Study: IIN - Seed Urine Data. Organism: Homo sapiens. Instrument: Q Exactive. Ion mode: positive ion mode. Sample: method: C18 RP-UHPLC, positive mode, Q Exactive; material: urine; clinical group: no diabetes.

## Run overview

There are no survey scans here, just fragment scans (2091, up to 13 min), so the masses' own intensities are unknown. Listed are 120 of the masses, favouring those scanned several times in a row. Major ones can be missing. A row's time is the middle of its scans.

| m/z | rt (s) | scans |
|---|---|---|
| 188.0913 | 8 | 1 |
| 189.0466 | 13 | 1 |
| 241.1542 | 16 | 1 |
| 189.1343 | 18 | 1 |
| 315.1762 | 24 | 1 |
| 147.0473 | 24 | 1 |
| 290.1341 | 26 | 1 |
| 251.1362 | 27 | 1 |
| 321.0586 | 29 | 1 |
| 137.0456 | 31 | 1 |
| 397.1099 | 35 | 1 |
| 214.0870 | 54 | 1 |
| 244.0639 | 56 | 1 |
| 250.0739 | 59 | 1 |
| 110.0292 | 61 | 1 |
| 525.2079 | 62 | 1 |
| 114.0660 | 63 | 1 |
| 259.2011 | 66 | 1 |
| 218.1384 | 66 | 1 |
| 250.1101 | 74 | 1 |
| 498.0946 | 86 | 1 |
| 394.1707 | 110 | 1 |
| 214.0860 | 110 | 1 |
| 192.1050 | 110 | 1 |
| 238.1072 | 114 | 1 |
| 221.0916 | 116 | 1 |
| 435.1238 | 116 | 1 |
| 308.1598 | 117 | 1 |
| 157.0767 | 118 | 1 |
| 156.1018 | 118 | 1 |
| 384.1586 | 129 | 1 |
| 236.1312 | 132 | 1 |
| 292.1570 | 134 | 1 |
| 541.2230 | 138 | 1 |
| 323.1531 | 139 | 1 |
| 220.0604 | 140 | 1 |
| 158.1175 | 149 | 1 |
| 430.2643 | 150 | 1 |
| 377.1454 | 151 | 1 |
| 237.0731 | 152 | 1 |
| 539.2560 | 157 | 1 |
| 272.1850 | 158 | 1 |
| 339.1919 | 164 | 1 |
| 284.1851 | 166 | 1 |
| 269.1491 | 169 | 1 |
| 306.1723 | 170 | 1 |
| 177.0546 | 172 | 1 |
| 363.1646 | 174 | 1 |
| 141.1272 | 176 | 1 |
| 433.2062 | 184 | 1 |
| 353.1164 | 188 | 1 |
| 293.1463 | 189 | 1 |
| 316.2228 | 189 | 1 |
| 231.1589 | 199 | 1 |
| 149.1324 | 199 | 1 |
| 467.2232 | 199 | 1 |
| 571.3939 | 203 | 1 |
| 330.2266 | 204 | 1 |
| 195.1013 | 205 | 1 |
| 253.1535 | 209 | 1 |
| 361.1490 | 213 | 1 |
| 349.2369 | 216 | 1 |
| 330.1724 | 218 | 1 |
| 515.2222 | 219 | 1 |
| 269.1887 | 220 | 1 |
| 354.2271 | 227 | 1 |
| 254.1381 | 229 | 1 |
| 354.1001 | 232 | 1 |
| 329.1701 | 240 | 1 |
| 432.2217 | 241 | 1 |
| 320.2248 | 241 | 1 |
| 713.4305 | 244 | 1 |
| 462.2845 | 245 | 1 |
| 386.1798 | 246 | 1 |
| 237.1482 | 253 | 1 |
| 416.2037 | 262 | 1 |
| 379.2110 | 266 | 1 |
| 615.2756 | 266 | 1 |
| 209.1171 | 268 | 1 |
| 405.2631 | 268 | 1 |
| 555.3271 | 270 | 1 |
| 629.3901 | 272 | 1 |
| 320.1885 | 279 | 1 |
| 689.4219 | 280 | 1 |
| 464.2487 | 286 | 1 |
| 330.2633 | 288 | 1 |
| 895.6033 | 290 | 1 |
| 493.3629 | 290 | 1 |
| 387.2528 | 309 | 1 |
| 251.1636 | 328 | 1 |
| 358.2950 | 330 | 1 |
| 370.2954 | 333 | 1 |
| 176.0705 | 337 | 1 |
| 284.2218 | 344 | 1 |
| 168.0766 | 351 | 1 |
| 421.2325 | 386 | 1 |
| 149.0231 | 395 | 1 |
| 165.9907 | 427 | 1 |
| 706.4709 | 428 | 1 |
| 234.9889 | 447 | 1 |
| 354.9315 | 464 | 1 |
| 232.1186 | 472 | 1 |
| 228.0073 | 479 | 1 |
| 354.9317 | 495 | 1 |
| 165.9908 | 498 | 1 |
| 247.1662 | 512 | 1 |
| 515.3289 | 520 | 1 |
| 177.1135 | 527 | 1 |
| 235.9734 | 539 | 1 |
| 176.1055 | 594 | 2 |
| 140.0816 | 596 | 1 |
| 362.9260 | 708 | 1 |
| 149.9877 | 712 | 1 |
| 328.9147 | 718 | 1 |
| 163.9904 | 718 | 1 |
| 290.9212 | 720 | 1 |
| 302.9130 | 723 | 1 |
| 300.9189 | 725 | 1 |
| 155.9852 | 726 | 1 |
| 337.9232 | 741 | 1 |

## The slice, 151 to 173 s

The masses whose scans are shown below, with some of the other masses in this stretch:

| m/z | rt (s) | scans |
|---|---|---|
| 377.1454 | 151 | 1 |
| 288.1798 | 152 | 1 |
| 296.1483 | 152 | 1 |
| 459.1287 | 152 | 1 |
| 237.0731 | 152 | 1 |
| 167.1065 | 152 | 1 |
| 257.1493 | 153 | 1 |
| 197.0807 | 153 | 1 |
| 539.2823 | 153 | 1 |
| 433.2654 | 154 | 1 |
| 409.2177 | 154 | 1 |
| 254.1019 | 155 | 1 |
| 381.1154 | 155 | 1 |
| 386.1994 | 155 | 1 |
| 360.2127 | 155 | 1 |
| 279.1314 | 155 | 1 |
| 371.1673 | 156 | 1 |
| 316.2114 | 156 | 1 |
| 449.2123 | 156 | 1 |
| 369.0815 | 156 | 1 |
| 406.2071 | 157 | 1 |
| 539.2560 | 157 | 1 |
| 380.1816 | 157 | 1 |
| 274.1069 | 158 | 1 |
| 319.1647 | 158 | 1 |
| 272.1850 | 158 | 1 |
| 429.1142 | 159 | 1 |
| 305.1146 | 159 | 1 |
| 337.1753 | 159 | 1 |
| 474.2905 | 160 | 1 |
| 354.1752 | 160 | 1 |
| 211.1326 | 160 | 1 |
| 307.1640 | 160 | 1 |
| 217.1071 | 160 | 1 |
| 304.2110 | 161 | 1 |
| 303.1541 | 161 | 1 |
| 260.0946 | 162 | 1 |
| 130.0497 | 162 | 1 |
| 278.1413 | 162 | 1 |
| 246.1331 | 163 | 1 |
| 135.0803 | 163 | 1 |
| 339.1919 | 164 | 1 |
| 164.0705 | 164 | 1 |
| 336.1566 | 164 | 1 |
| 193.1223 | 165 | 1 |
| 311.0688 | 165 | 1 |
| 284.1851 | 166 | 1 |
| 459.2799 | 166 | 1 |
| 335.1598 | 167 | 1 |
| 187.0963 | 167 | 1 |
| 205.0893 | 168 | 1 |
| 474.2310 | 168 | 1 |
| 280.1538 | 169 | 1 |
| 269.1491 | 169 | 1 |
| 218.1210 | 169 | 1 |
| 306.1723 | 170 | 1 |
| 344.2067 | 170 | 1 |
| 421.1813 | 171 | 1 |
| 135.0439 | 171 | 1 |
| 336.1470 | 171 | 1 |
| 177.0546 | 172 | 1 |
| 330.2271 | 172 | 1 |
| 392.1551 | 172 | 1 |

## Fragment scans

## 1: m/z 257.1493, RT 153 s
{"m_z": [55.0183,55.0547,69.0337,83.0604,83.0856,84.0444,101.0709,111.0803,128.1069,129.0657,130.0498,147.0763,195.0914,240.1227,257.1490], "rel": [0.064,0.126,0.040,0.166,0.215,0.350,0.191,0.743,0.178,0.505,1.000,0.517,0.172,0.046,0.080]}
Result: Ion C12H21N2O4+, likely [M+H]+ of C12H20N2O4; structure open. Confidence 0.74. Class: Carboxylic acids and derivatives.
Candidates for C12H20N2O4 [M+H]+, with the chance of each: 0.17 N(2)-[(2E)-3-methylhex-2-enoyl]-glutamine, CCCC(C)=CC(=O)NC(CCC(N)=O)C(=O)O; 0.06 5-amino-2-(hept-2-enoylamino)-5-oxopentanoic acid, CCCCC=CC(=O)NC(CCC(N)=O)C(=O)O (in silico); 0.77 not listed
Peaks: 257.1490: C12H21N2O4+ (precursor); 240.1227: C12H18NO4+ (NH3 lost); 147.0763: C5H11N2O3+; 130.0498: C5H8NO3+; 129.0657: C5H9N2O2+; 128.1069: C7H14NO+; 111.0803: C7H11O+; 101.0709: C4H9N2O+; 84.0444: C4H6NO+; 83.0856: C6H11+; 83.0604: C4H7N2+; 69.0337: C4H5O+; 55.0547: C4H7+; 55.0183: C3H3O+

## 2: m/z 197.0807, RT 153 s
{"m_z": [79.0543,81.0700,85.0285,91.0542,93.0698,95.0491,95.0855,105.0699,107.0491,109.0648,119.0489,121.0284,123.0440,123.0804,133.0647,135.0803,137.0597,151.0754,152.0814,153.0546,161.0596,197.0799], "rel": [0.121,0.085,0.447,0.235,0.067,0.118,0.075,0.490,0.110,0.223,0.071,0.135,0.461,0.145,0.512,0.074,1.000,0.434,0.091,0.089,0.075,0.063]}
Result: Composition C10H13O4+; not identified further. Confidence 1.00.
Peaks: 197.0799: C10H13O4+ (precursor); 161.0596: C10H9O2+ (2 H2O lost); 153.0546: C8H9O3+ (C2H4O lost); 151.0754: C9H11O2+ (CH2O2 lost); 137.0597: C8H9O2+ (C2H4O2 lost); 135.0803: C9H11O+ (CH2O3 lost); 133.0647: C9H9O+ (CH2O2 + H2O lost); 123.0804: C8H11O+ (C2H2O3 lost); 123.0440: C7H7O2+ (C3H6O2 lost); 121.0284: C7H5O2+ (C3H8O2 lost); 119.0489: C8H7O+ (C2H6O3 lost); 109.0648: C7H9O+ (C3H4O3 lost); 107.0491: C7H7O+ (C3H6O3 lost); 105.0699: C8H9+ (C2H4O4 lost); 95.0855: C7H11+; 95.0491: C6H7O+; 93.0698: C7H9+; 91.0542: C7H7+; 85.0285: C4H5O2+; 81.0700: C6H9+; 79.0543: C6H7+

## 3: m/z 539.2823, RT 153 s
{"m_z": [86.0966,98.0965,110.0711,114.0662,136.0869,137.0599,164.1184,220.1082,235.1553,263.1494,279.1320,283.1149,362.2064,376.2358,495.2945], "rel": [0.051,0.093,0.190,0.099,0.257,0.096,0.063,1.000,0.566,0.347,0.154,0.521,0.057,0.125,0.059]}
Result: Fragments with one fitting formula: 110.0711 C5H8N3+, 98.0965 C6H12N+, 86.0966 C5H12N+. No formula scored well. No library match.

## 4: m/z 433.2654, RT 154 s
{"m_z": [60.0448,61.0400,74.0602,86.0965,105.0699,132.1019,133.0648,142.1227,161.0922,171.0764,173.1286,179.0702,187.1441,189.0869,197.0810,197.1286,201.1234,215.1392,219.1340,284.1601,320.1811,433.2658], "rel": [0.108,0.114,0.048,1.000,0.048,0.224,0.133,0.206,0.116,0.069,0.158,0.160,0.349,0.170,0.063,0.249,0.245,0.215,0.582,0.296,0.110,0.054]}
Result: Ion C19H37N4O7+, likely [M+H]+ of C19H36N4O7; structure open. Confidence 0.98. Class: Polypeptides.
Peaks: 433.2658: C19H37N4O7+ (precursor); 320.1811: C13H26N3O6+; 284.1601: C13H22N3O4+; 219.1340: C9H19N2O4+; 215.1392: C10H19N2O3+; 201.1234: C9H17N2O3+; 197.1286: C10H17N2O2+; 197.0810: C10H13O4+; 189.0869: C7H13N2O4+; 187.1441: C9H19N2O2+; 179.0702: C10H11O3+; 173.1286: C8H17N2O2+; 171.0764: C7H11N2O3+; 161.0922: C6H13N2O3+; 142.1227: C8H16NO+; 133.0648: C9H9O+; 132.1019: C6H14NO2+; 105.0699: C8H9+; 86.0965: C5H12N+; 74.0602: C3H8NO+; 60.0448: C2H6NO+

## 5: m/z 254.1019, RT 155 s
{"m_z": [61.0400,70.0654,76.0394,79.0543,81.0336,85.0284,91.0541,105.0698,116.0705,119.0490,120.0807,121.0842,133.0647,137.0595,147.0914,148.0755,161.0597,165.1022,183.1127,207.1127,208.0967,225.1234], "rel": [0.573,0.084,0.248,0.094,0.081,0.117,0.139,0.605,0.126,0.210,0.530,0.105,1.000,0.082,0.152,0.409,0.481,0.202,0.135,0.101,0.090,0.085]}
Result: Composition C12H16NO5+; not identified further. Confidence 1.00.
Peaks: 208.0967: C11H14NO3+ (CH2O2 lost); 161.0597: C10H9O2+ (C2H7NO3 lost); 148.0755: C9H10NO+; 137.0595: C8H9O2+; 133.0647: C9H9O+; 120.0807: C8H10N+; 119.0490: C8H7O+; 116.0705: C5H10NO2+; 105.0698: C8H9+; 91.0541: C7H7+; 85.0284: C4H5O2+; 81.0336: C5H5O+; 79.0543: C6H7+; 76.0394: C2H6NO2+; 70.0654: C4H8N+

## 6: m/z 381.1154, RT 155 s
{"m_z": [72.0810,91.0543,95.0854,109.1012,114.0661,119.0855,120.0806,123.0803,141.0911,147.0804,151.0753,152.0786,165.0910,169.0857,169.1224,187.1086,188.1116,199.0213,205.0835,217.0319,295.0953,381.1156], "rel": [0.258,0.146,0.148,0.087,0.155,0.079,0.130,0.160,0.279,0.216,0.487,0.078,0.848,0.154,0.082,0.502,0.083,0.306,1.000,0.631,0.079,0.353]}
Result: Precursor loses C6H8O6 to 205.0835. Fragments with one fitting formula: 169.1224 C10H17O2+, 141.0911 C8H13O2+, 123.0803 C8H11O+, 120.0806 C8H10N+, 119.0855 C9H11+, 114.0661 C4H8N3O+, 109.1012 C8H13+, 95.0854 C7H11+, 91.0543 C7H7+, 72.0810 C4H10N+. No formula scored well. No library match.

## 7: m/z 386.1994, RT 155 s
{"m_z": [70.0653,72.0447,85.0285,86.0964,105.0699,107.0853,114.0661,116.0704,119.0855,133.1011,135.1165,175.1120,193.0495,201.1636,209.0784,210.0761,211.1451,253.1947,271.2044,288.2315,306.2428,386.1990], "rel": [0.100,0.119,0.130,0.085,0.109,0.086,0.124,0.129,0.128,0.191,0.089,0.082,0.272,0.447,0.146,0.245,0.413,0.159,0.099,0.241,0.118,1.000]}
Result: Precursor loses SO3 to 306.2428. Fragments with one fitting formula: 135.1165 C10H15+, 133.1011 C10H13+, 119.0855 C9H11+, 116.0704 C5H10NO2+, 114.0661 C4H8N3O+, 107.0853 C8H11+, 105.0699 C8H9+, 86.0964 C5H12N+, 85.0285 C4H5O2+, 72.0447 C3H6NO+, 70.0653 C4H8N+. No formula scored well. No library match.

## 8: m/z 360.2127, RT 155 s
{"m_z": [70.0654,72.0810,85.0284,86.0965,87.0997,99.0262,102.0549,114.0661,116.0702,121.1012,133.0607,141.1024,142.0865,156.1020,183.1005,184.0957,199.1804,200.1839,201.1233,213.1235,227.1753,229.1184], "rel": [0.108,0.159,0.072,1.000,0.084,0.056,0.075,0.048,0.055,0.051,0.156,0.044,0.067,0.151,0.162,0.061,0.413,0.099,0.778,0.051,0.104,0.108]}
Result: Ion C16H30N3O6+, likely [M+H]+ of C16H29N3O6; structure open. Confidence 0.91.
Peaks: 229.1184: C10H17N2O4+; 227.1753: C12H23N2O2+; 213.1235: C10H17N2O3+; 201.1233: C9H17N2O3+; 199.1804: C11H23N2O+; 156.1020: C8H14NO2+; 142.0865: C7H12NO2+; 141.1024: C7H13N2O+; 133.0607: C4H9N2O3+; 121.1012: C9H13+; 116.0702: C5H10NO2+; 114.0661: C4H8N3O+; 102.0549: C4H8NO2+; 86.0965: C5H12N+; 85.0284: C4H5O2+; 72.0810: C4H10N+; 70.0654: C4H8N+

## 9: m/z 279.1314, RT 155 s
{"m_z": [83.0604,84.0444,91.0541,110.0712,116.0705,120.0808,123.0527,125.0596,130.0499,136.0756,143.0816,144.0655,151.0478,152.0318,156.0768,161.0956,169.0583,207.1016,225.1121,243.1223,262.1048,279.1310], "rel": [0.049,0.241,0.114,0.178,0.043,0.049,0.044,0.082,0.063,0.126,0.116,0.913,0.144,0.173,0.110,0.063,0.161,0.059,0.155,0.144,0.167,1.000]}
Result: Elutes with scan 1, and the two masses fit one molecule, C12H20N2O4, as [M+H]+ there and [M+Na]+ here. The ion is then C12H20N2NaO4+.
Peaks: 279.1310: C12H20N2NaO4+ (precursor); 262.1048: C12H17NNaO4+ (NH3 lost); 225.1121: C12H17O4+ (H3N2Na lost); 207.1016: C12H15O3+; 169.0583: C5H10N2NaO3+; 161.0956: C11H13O+; 152.0318: C5H7NNaO3+; 151.0478: C5H8N2NaO2+; 144.0655: C6H10NO3+; 143.0816: C6H11N2O2+; 136.0756: C8H10NO+; 130.0499: C5H8NO3+; 125.0596: C7H9O2+; 123.0527: C4H8N2NaO+; 120.0808: C8H10N+; 116.0705: C5H10NO2+; 91.0541: C7H7+; 84.0444: C4H6NO+; 83.0604: C4H7N2+

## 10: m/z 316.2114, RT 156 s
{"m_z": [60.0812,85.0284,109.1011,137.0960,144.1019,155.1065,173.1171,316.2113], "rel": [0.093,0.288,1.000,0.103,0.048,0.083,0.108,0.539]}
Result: Composition C16H30NO5+; not identified further. Confidence 1.00. Class: Fatty Acyls.
Peaks: 316.2113: C16H30NO5+ (precursor); 173.1171: C9H17O3+; 155.1065: C9H15O2+; 144.1019: C7H14NO2+; 137.0960: C9H13O+; 109.1011: C8H13+; 85.0284: C4H5O2+; 60.0812: C3H10N+

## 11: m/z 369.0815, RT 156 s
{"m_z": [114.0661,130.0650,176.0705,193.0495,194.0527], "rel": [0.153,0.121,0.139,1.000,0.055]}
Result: Precursor loses C6H8O6 to 193.0495. Fragments with one fitting formula: 130.0650 C9H8N+, 114.0661 C4H8N3O+. No formula scored well. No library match.

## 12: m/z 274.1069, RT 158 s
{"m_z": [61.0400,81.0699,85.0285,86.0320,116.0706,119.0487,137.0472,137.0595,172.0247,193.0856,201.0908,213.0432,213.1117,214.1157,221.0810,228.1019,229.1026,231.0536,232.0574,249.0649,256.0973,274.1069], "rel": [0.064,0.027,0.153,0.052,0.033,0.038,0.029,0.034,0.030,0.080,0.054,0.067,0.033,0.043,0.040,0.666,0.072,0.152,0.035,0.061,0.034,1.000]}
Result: Ion C15H16NO4+, likely [M+H]+ of C15H15NO4; structure open. Confidence 0.79.
Peaks: 274.1069: C15H16NO4+ (precursor); 256.0973: C15H14NO3+ (H2O lost); 231.0536: C12H9NO4+•; 228.1019: C14H14NO2+ (CH2O2 lost); 221.0810: C12H13O4+ (C3H3N lost); 201.0908: C13H13O2+ (C2H3NO2 lost); 193.0856: C11H13O3+ (C4H3NO lost); 137.0595: C8H9O2+; 119.0487: C8H7O+; 116.0706: C5H10NO2+; 85.0285: C4H5O2+; 81.0699: C6H9+

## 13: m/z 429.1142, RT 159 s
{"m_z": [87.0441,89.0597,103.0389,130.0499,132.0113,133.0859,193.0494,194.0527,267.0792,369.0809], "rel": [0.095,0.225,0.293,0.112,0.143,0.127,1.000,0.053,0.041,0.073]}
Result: Fragments with one fitting formula: 133.0859 C6H13O3+, 130.0499 C5H8NO3+, 103.0389 C4H7O3+, 89.0597 C4H9O2+, 87.0441 C4H7O2+. Ranked ion formulas (unconfirmed): C18H25N2O6S2+, score 0.20. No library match.

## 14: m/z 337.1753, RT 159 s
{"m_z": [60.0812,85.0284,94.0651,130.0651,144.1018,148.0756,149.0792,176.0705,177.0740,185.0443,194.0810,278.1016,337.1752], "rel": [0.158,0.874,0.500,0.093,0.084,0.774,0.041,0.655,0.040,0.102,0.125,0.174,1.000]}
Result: Ion C17H25N2O5+, likely [M+H]+ of C17H24N2O5; structure open. Confidence 0.90.
Candidates for C17H24N2O5 [M+H]+, with the chance of each: 0.22 C[N+](C)(C)CC(CC(=O)[O-])OC(=O)CCC(=O)Nc1ccccc1 (in silico); 0.78 not listed
Peaks: 337.1752: C17H25N2O5+ (precursor); 278.1016: C14H16NO5+ (C3H9N lost); 194.0810: C10H12NO3+; 185.0443: C8H9O5+; 176.0705: C10H10NO2+; 148.0756: C9H10NO+; 144.1018: C7H14NO2+; 130.0651: C9H8N+; 94.0651: C6H8N+; 85.0284: C4H5O2+; 60.0812: C3H10N+

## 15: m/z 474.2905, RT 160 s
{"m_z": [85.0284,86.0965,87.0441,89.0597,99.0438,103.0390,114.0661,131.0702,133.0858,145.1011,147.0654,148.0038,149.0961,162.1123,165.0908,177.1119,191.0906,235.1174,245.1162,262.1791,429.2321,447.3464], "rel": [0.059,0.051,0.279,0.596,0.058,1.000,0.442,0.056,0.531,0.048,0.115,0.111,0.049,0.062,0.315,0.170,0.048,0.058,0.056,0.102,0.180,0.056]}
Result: Ion C20H44NO11+, likely [M+NH4]+ of C20H40O11; structure open. Confidence 0.80.
Candidates, with the chance of each: 0.07 NOCCOCCOCCOCCOCCOCCOCCOCCOCCOCCO as [M+H]+; 0.07 CCOC(=O)COCCOCCOCCOCCOCCOCCOCCOCCO as [M+NH4]+ (in silico); 0.86 not listed
Peaks: 429.2321: C18H37O11+ (C2H7N lost); 245.1162: C15H17O3+; 235.1174: C10H19O6+; 191.0906: C8H15O5+; 177.1119: C8H17O4+; 165.0908: C10H13O2+; 162.1123: C7H16NO3+; 149.0961: C10H13O+; 147.0654: C6H11O4+; 145.1011: C11H13+; 133.0858: C6H13O3+; 131.0702: C6H11O3+; 103.0390: C4H7O3+; 99.0438: C5H7O2+; 89.0597: C4H9O2+; 87.0441: C4H7O2+; 85.0284: C4H5O2+

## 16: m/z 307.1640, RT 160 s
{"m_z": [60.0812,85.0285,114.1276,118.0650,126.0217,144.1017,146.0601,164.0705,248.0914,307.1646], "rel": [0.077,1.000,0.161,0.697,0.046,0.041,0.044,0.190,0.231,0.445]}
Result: Best ion formula, uncertain: C16H23N2O4+. Confidence 0.51.
Peaks: 307.1646: C16H23N2O4+ (precursor); 248.0914: C13H14NO4+ (C3H9N lost); 164.0705: C9H10NO2+; 146.0601: C9H8NO+; 144.1017: C7H14NO2+; 118.0650: C8H8N+; 114.1276: C7H16N+; 85.0285: C4H5O2+; 60.0812: C3H10N+

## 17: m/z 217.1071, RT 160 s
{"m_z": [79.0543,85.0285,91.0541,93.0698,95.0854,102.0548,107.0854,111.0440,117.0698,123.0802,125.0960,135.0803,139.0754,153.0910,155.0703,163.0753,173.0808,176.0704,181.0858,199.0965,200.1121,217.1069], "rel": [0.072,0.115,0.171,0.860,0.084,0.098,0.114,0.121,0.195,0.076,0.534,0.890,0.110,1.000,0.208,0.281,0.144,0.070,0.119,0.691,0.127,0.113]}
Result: Ion C10H17O5+, likely [M+H]+ of C10H16O5; structure open. Confidence 0.95.
Peaks: 217.1069: C10H17O5+ (precursor); 199.0965: C10H15O4+ (H2O lost); 181.0858: C10H13O3+ (2 H2O lost); 173.0808: C8H13O4+ (C2H4O lost); 163.0753: C10H11O2+ (3 H2O lost); 155.0703: C8H11O3+ (C2H6O2 lost); 153.0910: C9H13O2+ (CH2O2 + H2O lost); 139.0754: C8H11O2+ (C2H6O3 lost); 135.0803: C9H11O+; 125.0960: C8H13O+ (C2H4O4 lost); 123.0802: C8H11O+ (C2H6O4 lost); 117.0698: C9H9+; 111.0440: C6H7O2+; 107.0854: C8H11+; 95.0854: C7H11+; 93.0698: C7H9+; 91.0541: C7H7+; 85.0285: C4H5O2+; 79.0543: C6H7+

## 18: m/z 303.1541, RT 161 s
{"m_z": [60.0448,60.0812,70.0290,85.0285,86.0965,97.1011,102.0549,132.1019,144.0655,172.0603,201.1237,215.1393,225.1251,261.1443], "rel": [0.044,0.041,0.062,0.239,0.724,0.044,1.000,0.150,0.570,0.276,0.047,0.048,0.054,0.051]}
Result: Ion C13H23N2O6+, likely [M+H]+ of C13H22N2O6; structure open. Confidence 0.90. Class: Carboxylic acids and derivatives.
Peaks: 261.1443: C11H21N2O5+ (C2H2O lost); 215.1393: C10H19N2O3+ (C3H4O3 lost); 201.1237: C9H17N2O3+; 172.0603: C7H10NO4+; 144.0655: C6H10NO3+; 132.1019: C6H14NO2+; 102.0549: C4H8NO2+; 97.1011: C7H13+; 86.0965: C5H12N+; 85.0285: C4H5O2+; 70.0290: C3H4NO+; 60.0812: C3H10N+; 60.0448: C2H6NO+

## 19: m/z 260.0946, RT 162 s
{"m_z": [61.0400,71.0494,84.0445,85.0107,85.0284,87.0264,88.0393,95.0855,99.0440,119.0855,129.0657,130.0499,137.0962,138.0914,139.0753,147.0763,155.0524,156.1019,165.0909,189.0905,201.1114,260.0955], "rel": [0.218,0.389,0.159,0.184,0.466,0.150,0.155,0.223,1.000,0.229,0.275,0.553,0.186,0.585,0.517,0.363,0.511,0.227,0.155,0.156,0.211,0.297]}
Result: Ion C11H18NO4S+, likely [M+H]+ of C11H17NO4S; structure open. Confidence 0.82.
Peaks: 260.0955: C11H18NO4S+ (precursor); 201.1114: C10H17O4+ (CHNS lost); 165.0909: C10H13O2+ (CH5NO2S lost); 156.1019: C8H14NO2+; 155.0524: C8H11OS+; 139.0753: C8H11O2+; 138.0914: C8H12NO+; 137.0962: C9H13O+; 130.0499: C5H8NO3+; 119.0855: C9H11+; 99.0440: C5H7O2+; 95.0855: C7H11+; 88.0393: C3H6NO2+; 87.0264: C4H7S+; 85.0284: C4H5O2+; 85.0107: C4H5S+; 84.0445: C4H6NO+; 71.0494: C4H7O+

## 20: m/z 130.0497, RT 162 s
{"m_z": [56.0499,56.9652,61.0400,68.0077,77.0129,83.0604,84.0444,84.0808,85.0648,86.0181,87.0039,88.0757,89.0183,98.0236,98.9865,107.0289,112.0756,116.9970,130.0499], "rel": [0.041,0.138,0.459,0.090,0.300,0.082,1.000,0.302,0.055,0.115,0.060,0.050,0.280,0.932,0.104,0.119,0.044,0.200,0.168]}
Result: Ion C5H8NO3+, likely [M+H]+ of C5H7NO3; structure open.

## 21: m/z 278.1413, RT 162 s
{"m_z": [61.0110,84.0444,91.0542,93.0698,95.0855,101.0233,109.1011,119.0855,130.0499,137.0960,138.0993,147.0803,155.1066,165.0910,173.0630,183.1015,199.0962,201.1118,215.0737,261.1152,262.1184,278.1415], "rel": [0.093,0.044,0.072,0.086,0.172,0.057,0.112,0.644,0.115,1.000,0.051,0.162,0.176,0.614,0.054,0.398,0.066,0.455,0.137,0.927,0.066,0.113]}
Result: Composition C12H24NO4S+; not identified further. Confidence 0.99.
Peaks: 278.1415: C12H24NO4S+ (precursor); 261.1152: C12H21O4S+ (NH3 lost); 215.0737: C10H15O3S+; 201.1118: C10H17O4+ (C2H7NS lost); 199.0962: C10H15O4+; 183.1015: C10H15O3+; 173.0630: C8H13O2S+; 165.0910: C10H13O2+; 155.1066: C9H15O2+; 147.0803: C10H11O+; 137.0960: C9H13O+; 119.0855: C9H11+; 109.1011: C8H13+; 101.0233: C4H5O3+; 95.0855: C7H11+; 93.0698: C7H9+; 91.0542: C7H7+; 61.0110: C2H5S+

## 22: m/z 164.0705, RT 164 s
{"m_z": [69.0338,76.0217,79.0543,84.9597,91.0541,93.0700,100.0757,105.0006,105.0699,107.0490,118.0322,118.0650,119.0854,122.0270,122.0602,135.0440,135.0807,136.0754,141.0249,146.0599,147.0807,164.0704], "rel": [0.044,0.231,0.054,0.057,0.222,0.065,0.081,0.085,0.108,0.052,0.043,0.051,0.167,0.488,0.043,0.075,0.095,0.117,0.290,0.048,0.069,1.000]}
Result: Ion C9H10NO2+, likely [M+H]+ of C9H9NO2; structure open.

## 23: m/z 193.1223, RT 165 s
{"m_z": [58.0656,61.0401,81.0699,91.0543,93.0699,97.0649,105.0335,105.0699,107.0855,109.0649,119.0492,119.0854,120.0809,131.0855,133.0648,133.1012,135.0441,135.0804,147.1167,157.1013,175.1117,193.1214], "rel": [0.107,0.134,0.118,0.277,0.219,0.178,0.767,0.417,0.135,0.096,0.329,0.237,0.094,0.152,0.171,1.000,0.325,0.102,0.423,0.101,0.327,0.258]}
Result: Likely Jasmonic acid, CCC=CCC1C(=O)CCC1CC(=O)O or a close isomer (C12H18O3, [M+H-H2O]+). Confidence 0.78.
Candidates for C12H18O3 [M+H-H2O]+, with the chance of each: 0.44 Jasmonic acid, CCC=CCC1C(=O)CCC1CC(=O)O; 0.56 not listed
Peaks: 193.1214: C12H17O2+ (precursor); 175.1117: C12H15O+ (H2O lost); 157.1013: C12H13+ (2 H2O lost); 147.1167: C11H15+ (CH2O2 lost); 135.0804: C9H11O+ (C3H6O lost); 135.0441: C8H7O2+ (C4H10 lost); 133.1012: C10H13+ (C2H4O2 lost); 133.0648: C9H9O+ (C3H8O lost); 131.0855: C10H11+ (C2H6O2 lost); 119.0854: C9H11+ (C3H6O2 lost); 119.0492: C8H7O+ (C4H10O lost); 109.0649: C7H9O+ (C5H8O lost); 107.0855: C8H11+ (C4H6O2 lost); 105.0699: C8H9+ (C4H8O2 lost); 105.0335: C7H5O+ (C5H12O lost); 97.0649: C6H9O+ (C6H8O lost); 93.0699: C7H9+; 91.0543: C7H7+; 81.0699: C6H9+

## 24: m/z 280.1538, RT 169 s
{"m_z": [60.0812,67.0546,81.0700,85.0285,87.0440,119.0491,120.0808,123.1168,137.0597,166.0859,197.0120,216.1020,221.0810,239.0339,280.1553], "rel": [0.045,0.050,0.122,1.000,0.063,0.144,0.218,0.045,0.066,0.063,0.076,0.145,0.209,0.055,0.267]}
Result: Ion C15H22NO4+, likely [M]+ of C15H22NO4; structure open. Confidence 0.83. Class: Benzene and substituted derivatives.
Peaks: 280.1553: C15H22NO4+ (precursor); 221.0810: C12H13O4+ (C3H9N lost); 216.1020: C13H14NO2+; 166.0859: C9H12NO2+; 137.0597: C8H9O2+; 123.1168: C9H15+; 120.0808: C8H10N+; 119.0491: C8H7O+; 87.0440: C4H7O2+; 85.0285: C4H5O2+; 81.0700: C6H9+; 67.0546: C5H7+; 60.0812: C3H10N+

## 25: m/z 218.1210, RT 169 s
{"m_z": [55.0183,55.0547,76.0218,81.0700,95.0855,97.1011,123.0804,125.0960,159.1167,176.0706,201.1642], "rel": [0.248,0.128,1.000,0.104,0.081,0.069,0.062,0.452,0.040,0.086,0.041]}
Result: Ion C10H20NO2S+, likely [M+H]+ of C10H19NO2S; structure open. Confidence 0.73.
Peaks: 125.0960: C8H13O+ (C2H7NOS lost); 123.0804: C8H11O+; 97.1011: C7H13+; 95.0855: C7H11+; 81.0700: C6H9+; 76.0218: C2H6NS+; 55.0547: C4H7+; 55.0183: C3H3O+

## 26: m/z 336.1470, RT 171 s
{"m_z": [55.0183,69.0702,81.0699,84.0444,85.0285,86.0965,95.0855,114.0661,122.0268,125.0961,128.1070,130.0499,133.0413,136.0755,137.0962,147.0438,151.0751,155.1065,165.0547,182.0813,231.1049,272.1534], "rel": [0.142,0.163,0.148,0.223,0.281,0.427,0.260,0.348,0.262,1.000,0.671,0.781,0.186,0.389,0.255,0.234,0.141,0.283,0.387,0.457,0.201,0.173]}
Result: Fragments with one fitting formula: 155.1065 C9H15O2+, 137.0962 C9H13O+, 136.0755 C8H10NO+, 130.0499 C5H8NO3+, 128.1070 C7H14NO+, 125.0961 C8H13O+, 114.0661 C4H8N3O+, 95.0855 C7H11+, 86.0965 C5H12N+, 85.0285 C4H5O2+, 84.0444 C4H6NO+, 81.0699 C6H9+, 69.0702 C5H9+, 55.0183 C3H3O+. No formula scored well. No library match.

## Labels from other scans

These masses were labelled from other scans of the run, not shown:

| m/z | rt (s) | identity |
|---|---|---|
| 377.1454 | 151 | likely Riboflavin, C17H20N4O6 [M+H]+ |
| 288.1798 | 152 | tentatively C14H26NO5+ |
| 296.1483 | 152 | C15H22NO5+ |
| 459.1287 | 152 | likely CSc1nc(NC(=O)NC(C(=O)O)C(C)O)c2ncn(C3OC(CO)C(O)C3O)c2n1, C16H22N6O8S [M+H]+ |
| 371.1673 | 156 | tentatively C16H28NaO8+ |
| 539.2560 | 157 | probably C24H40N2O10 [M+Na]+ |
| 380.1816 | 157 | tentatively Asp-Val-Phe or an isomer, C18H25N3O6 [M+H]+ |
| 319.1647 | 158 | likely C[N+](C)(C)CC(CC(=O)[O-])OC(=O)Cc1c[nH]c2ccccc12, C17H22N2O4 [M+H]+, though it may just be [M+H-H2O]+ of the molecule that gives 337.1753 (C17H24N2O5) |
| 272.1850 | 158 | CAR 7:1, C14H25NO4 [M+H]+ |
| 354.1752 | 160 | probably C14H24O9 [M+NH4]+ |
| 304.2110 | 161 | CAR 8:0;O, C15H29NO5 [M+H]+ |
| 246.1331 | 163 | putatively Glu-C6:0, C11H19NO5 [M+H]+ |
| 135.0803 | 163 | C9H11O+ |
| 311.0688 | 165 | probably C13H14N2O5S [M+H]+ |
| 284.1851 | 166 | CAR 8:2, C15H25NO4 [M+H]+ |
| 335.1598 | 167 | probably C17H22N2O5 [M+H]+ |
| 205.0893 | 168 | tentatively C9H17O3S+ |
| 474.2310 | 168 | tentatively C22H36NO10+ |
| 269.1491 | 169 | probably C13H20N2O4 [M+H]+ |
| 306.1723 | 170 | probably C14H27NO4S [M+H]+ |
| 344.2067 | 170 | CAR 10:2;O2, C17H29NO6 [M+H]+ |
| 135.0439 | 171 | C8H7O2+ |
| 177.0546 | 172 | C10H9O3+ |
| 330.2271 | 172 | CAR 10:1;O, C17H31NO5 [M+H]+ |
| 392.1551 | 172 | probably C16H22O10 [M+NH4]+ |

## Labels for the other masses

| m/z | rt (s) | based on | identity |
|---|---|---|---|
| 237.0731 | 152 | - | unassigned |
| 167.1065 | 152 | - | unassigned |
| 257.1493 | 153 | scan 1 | probably C12H20N2O4 [M+H]+ |
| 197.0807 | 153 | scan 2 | C10H13O4+ |
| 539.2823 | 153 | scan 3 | unassigned |
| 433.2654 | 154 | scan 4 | probably C19H36N4O7 [M+H]+ |
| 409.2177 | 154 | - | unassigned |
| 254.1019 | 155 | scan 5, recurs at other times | C12H16NO5+ (perhaps background, or a peak's tail) |
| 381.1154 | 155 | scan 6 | unassigned |
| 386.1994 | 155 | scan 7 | unassigned |
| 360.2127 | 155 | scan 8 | probably C16H29N3O6 [M+H]+ |
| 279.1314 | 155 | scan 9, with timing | probably [M+Na]+ of the molecule that gives 257.1493 (C12H20N2O4) |
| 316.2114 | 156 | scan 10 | C16H30NO5+ |
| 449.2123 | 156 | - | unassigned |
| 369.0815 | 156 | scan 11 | unassigned |
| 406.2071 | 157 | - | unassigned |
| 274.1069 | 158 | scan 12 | probably C15H15NO4 [M+H]+ |
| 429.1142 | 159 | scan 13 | unassigned |
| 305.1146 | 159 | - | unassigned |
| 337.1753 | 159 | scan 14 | probably C17H24N2O5 [M+H]+ |
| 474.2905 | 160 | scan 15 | probably C20H40O11 [M+NH4]+ |
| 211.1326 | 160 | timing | probably [M+H]+ of the molecule that gives 193.1223 (likely Jasmonic acid or an isomer) |
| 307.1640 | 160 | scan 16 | tentatively C16H23N2O4+ |
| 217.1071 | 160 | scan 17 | probably C10H16O5 [M+H]+ |
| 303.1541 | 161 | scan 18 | probably C13H22N2O6 [M+H]+ |
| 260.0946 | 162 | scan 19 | probably C11H17NO4S [M+H]+ |
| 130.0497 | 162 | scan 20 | probably C5H7NO3 [M+H]+ |
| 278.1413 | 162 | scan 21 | C12H24NO4S+ |
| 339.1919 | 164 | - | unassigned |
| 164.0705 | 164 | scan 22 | probably C9H9NO2 [M+H]+ |
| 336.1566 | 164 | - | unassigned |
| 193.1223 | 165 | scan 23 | likely Jasmonic acid or an isomer, C12H18O3 [M+H-H2O]+ |
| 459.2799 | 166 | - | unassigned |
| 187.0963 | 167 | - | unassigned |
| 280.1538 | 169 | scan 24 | probably C15H22NO4 [M]+ |
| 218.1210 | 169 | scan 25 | probably C10H19NO2S [M+H]+ |
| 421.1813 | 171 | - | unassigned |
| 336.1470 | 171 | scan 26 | unassigned |

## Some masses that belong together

- At 153 s, 2 masses probably come from one molecule, C12H20N2O4: 257.1493 [M+H]+ and 279.1314 [M+Na]+.
- At 165 s, 2 masses probably come from one molecule, likely Jasmonic acid or an isomer (C12H18O3): 193.1223 [M+H-H2O]+ and 211.1326 [M+H]+.